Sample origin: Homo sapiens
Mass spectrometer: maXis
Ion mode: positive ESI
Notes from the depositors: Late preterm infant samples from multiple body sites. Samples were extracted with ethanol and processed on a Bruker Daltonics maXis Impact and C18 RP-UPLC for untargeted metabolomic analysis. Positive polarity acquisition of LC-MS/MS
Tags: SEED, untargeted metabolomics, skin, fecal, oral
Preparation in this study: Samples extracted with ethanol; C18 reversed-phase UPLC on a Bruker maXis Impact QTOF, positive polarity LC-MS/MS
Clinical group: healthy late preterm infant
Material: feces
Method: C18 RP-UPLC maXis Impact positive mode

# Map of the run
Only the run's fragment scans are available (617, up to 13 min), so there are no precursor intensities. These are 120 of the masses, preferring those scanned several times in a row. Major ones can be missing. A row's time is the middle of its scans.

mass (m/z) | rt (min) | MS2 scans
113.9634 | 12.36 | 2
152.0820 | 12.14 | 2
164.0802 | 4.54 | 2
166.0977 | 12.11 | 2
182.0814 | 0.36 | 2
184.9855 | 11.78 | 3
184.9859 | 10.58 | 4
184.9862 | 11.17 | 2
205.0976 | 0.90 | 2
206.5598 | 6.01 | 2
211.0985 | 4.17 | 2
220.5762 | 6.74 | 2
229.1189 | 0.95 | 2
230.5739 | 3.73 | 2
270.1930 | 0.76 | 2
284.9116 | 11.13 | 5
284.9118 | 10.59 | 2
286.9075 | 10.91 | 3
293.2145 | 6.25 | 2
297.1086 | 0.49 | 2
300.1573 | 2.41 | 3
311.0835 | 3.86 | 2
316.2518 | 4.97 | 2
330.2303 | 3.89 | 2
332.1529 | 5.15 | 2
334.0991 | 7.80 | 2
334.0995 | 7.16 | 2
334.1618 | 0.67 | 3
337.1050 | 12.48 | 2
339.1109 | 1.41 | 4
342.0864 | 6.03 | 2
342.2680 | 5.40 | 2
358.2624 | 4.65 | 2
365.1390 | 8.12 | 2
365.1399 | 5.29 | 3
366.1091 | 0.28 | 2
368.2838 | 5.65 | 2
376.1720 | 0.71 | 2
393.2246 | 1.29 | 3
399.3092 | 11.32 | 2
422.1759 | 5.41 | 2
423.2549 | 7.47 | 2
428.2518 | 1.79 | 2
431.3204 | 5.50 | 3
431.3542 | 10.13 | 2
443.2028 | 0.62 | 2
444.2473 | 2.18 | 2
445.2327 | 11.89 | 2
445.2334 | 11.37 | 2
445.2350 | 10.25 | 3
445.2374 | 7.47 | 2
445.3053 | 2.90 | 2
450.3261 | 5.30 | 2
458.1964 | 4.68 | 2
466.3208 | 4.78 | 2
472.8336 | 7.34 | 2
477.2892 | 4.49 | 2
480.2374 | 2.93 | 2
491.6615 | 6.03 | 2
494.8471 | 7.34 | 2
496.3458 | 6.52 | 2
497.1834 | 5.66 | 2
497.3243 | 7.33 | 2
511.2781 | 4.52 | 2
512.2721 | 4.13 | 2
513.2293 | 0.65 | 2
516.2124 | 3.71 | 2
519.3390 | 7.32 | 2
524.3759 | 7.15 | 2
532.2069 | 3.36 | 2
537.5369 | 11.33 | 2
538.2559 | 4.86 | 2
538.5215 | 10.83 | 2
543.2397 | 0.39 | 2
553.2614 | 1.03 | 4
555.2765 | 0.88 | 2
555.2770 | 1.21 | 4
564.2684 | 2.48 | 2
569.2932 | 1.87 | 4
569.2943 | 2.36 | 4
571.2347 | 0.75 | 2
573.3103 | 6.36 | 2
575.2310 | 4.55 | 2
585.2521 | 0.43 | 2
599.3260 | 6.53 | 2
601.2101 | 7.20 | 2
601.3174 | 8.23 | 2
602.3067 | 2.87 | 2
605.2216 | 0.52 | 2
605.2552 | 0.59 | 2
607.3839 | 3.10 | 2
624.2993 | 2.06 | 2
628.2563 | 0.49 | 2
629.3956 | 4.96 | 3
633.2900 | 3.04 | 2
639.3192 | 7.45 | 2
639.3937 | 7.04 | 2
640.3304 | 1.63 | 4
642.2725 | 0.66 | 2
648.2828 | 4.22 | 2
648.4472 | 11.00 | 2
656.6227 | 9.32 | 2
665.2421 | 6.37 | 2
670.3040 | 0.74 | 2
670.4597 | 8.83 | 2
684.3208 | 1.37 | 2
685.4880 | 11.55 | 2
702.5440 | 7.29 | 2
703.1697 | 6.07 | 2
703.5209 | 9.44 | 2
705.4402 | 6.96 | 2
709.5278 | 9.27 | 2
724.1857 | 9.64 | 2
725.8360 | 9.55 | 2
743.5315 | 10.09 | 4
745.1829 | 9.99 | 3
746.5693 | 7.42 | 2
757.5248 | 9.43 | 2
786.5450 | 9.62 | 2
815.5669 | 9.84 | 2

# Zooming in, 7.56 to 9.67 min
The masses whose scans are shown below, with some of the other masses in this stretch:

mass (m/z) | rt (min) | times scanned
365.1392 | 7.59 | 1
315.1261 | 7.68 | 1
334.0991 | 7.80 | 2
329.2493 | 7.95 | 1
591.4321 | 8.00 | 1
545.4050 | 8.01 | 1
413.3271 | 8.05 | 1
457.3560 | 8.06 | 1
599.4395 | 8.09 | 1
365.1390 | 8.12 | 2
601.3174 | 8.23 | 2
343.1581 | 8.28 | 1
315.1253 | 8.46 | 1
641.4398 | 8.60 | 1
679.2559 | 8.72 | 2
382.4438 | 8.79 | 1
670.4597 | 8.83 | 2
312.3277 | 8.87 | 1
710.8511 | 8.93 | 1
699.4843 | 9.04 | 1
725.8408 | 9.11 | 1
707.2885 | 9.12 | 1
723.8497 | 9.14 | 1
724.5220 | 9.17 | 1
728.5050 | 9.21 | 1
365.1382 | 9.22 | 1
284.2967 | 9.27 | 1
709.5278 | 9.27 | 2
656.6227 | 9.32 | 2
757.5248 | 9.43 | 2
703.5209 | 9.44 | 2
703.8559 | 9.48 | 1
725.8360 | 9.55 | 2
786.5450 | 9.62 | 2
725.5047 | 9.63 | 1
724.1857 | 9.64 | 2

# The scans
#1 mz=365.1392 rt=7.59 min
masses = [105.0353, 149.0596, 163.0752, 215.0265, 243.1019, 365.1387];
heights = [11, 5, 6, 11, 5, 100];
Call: Tentatively Di(propylene glycol) dibenzoate, CC(COCC(C)OC(=O)c1ccccc1)OC(=O)c1ccccc1 or a related isomer (C20H22O5, [M+Na]+). A better scan would help confirm this. Estimated probability 0.59.
Possible structures for C20H22O5 [M+Na]+ (probability):
Di(propylene glycol) dibenzoate, CC(COCC(C)OC(=O)c1ccccc1)OC(=O)c1ccccc1 10%
3-(3-benzoyloxypropoxy)propyl benzoate, O=C(OCCCOCCCOC(=O)c1ccccc1)c1ccccc1 5%
2-(2-benzoyloxypropoxy)propyl benzoate, CC(COC(=O)c1ccccc1)OCC(C)OC(=O)c1ccccc1 4%
[2-(benzoyloxymethyl)-2-(hydroxymethyl)butyl] benzoate, CCC(CO)(COC(=O)c1ccccc1)COC(=O)c1ccccc1 3%
other 78%
Peak formulas, by exact mass:
105.0353 C7H5O+
149.0596 C9H9O2+
365.1387 precursor

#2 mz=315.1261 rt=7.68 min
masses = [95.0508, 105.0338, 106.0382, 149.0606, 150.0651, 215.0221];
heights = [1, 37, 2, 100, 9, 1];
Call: Likely Diethylene glycol dibenzoate, O=C(OCCOCCOC(=O)c1ccccc1)c1ccccc1 or a close isomer (C18H18O5, [M+H]+). Estimated probability 0.89.
Possible structures for C18H18O5 [M+H]+ (probability):
Diethylene glycol dibenzoate, O=C(OCCOCCOC(=O)c1ccccc1)c1ccccc1 42%
other 58%
Peak formulas, by exact mass:
105.0338 C7H5O+
149.0606 C9H9O2+ (C9H10O3 lost)

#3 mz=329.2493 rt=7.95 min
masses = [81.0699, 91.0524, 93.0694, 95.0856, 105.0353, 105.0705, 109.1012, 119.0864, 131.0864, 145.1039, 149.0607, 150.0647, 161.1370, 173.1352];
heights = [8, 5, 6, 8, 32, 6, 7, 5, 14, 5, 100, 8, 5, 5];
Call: Tentatively the lipid FA 22:6 (C22H32O2, [M+H]+). Estimated probability 0.63.
Peak formulas, by exact mass:
81.0699 C6H9+
93.0694 C7H9+
95.0856 C7H11+
105.0353 C7H5O+
105.0705 C8H9+
109.1012 C8H13+
119.0864 C9H11+
131.0864 C10H11+ (C12H22O2 lost)
149.0607 C9H9O2+ (C13H24 lost)

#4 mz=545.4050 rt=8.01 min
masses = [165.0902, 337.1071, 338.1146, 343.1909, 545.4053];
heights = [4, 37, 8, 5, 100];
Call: Tentative composition C28H58NaO8+. This ion alone may not settle the call.

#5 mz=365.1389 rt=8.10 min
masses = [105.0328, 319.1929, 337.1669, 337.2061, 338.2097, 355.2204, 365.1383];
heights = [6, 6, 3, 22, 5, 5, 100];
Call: Composition C20H22NaO5+; not identified further. A better scan would help confirm this.

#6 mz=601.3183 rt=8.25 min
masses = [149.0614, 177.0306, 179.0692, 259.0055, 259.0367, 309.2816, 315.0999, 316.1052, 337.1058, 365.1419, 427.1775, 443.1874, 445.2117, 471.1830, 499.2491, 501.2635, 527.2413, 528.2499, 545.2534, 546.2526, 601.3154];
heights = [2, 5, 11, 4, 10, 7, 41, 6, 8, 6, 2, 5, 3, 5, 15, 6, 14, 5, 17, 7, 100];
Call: Ion C28H51NaO10P+, likely [M+Na]+ of C28H51O10P; structure open. A better scan would help confirm this. Estimated probability 0.77.
Peak formulas, by exact mass:
149.0614 C9H9O2+
309.2816 C20H37O2+
427.1775 C17H32O10P+ (C11H19Na lost)
527.2413 C24H41NaO9P+ (C4H10O lost)
545.2534 C24H43NaO10P+ (C4H8 lost)
601.3154 precursor

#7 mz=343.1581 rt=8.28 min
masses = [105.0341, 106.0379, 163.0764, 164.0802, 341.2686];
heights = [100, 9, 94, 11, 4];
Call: [M+H]+ of C20H22O5; best candidate, uncertain: Di(propylene glycol) dibenzoate, CC(COCC(C)OC(=O)c1ccccc1)OC(=O)c1ccccc1. Estimated probability 0.61.
Possible structures for C20H22O5 [M+H]+ (probability):
Di(propylene glycol) dibenzoate, CC(COCC(C)OC(=O)c1ccccc1)OC(=O)c1ccccc1 61%
2-(2-benzoyloxypropoxy)propyl benzoate, CC(COC(=O)c1ccccc1)OCC(C)OC(=O)c1ccccc1 11%
3-(3-benzoyloxypropoxy)propyl benzoate, O=C(OCCCOCCCOC(=O)c1ccccc1)c1ccccc1 10%
2-(1-benzoyloxypropan-2-yloxy)propyl benzoate, CC(COC(=O)c1ccccc1)OC(C)COC(=O)c1ccccc1 9%
other 9%
Peak formulas, by exact mass:
105.0341 C7H5O+
163.0764 C10H11O2+ (C10H12O3 lost)

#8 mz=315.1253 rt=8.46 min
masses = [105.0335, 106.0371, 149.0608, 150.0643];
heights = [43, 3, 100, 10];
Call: Likely Diethylene glycol dibenzoate, O=C(OCCOCCOC(=O)c1ccccc1)c1ccccc1 or a close isomer (C18H18O5, [M+H]+). Estimated probability 0.89.
Possible structures for C18H18O5 [M+H]+ (probability):
Diethylene glycol dibenzoate, O=C(OCCOCCOC(=O)c1ccccc1)c1ccccc1 42%
other 58%
Peak formulas, by exact mass:
105.0335 C7H5O+
149.0608 C9H9O2+ (C9H10O3 lost)

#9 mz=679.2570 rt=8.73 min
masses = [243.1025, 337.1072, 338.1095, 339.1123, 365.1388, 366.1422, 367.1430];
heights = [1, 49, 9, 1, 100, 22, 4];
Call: Ranked ion formulas (unconfirmed): C40H39O10+ 0.17.

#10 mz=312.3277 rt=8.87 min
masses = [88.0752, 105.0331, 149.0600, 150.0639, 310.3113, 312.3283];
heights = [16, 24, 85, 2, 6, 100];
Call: Tentative composition C20H42NO+. A better scan would help confirm this.

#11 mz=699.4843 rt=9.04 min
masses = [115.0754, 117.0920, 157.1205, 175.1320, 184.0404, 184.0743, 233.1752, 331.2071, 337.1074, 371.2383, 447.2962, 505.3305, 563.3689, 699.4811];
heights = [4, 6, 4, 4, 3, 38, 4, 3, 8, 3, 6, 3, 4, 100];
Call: Tentatively the lipid PC 30:4 (C38H68NO8P, [M+H]+). What was isolated is the M+1 isotope of that ion. Estimated probability 0.55.

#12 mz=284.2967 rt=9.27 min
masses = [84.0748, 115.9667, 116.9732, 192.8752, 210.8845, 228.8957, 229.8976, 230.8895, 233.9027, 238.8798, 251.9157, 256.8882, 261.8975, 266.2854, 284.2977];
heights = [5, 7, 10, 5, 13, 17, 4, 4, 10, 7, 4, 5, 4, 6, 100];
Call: Composition C18H38NO+; not identified further. A better scan would help confirm this.

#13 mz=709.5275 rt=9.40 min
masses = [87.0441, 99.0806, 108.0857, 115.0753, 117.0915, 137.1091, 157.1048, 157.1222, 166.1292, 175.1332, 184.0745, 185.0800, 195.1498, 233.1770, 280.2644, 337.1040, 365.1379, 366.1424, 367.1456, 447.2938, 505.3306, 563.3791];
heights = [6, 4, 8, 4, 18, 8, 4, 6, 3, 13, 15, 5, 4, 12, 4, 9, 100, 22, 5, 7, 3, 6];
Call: Fragments with one fitting formula: 137.1091 C8H13N2+, 87.0441 C4H7O2+.

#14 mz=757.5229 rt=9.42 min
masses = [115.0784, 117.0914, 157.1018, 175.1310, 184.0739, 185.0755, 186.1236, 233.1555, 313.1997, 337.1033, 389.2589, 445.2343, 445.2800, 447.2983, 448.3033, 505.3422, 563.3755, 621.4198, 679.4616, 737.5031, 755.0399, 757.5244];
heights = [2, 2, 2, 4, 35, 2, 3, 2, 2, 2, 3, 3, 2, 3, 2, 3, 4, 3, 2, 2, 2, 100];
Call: Tentative composition C42H75N2NaO6P+. This ion alone may not settle the call. Estimated probability 0.81.
Peak formulas, by exact mass:
117.0914 C6H13O2+
157.1018 C12H13+
233.1555 C15H21O2+
757.5244 precursor

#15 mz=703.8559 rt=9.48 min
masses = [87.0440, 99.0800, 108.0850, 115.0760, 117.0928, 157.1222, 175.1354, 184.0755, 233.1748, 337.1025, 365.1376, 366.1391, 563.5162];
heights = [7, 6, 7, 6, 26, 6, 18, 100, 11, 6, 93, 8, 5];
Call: Fragments with one fitting formula: 117.0928 C6H13O2+, 87.0440 C4H7O2+.

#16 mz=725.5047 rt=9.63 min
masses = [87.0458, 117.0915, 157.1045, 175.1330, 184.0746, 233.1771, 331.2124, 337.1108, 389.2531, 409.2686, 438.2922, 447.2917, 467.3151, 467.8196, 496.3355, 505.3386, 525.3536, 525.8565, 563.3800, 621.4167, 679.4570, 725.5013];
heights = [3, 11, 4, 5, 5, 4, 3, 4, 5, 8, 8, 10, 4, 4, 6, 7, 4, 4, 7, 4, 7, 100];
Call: Losses from the precursor: C2H6O to 679.4570. Fragments with one fitting formula: 87.0458 C4H7O2+.

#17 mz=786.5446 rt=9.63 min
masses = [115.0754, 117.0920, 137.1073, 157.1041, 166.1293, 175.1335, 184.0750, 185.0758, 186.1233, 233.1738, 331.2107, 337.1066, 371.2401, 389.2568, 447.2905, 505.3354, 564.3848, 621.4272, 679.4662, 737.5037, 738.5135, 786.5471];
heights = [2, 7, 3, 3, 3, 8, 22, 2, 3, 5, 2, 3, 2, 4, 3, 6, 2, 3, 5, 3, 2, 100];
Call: Tentative composition C44H78NNaO7P+. This ion alone may not settle the call. Estimated probability 0.80.
Peak formulas, by exact mass:
115.0754 C6H11O2+
117.0920 C6H13O2+
175.1335 C9H19O3+
233.1738 C12H25O4+
786.5471 precursor

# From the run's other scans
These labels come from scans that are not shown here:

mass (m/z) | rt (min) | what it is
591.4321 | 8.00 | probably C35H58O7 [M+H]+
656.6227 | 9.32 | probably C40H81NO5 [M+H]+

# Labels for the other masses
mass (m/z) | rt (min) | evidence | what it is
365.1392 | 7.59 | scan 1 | tentatively Di(propylene glycol) dibenzoate or an isomer, C20H22O5 [M+Na]+, usually a lab contaminant
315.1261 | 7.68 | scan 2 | likely Diethylene glycol dibenzoate or an isomer, C18H18O5 [M+H]+, usually a lab contaminant
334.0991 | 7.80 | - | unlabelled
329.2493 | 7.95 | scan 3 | tentatively FA 22:6, C22H32O2 [M+H]+
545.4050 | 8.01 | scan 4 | tentatively C28H58NaO8+
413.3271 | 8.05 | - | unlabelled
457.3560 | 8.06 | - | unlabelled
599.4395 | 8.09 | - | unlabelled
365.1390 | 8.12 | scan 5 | probably C20H22NaO5+
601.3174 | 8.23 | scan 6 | probably C28H51O10P [M+Na]+
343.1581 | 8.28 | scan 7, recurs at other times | tentatively Di(propylene glycol) dibenzoate, C20H22O5 [M+H]+, usually a lab contaminant (perhaps background, or a peak's tail)
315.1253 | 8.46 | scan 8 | likely Diethylene glycol dibenzoate or an isomer, C18H18O5 [M+H]+, usually a lab contaminant
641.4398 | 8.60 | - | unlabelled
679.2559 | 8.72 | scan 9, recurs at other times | unlabelled (perhaps background, or a peak's tail)
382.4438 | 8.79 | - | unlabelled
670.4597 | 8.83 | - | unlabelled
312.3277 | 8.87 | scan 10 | tentatively C20H42NO+
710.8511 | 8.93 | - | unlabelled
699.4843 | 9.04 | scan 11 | perhaps an isotope peak of C38H69NO8P+
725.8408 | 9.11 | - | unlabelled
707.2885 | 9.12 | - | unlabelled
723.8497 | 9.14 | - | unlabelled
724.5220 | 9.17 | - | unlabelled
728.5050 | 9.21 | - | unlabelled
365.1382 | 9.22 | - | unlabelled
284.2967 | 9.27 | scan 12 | probably C18H38NO+
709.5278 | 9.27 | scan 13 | unlabelled
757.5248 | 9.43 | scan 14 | tentatively C42H75N2NaO6P+
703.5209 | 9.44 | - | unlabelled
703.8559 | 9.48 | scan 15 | unlabelled
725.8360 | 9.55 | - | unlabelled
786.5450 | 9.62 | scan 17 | tentatively C44H78NNaO7P+
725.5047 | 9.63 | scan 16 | unlabelled
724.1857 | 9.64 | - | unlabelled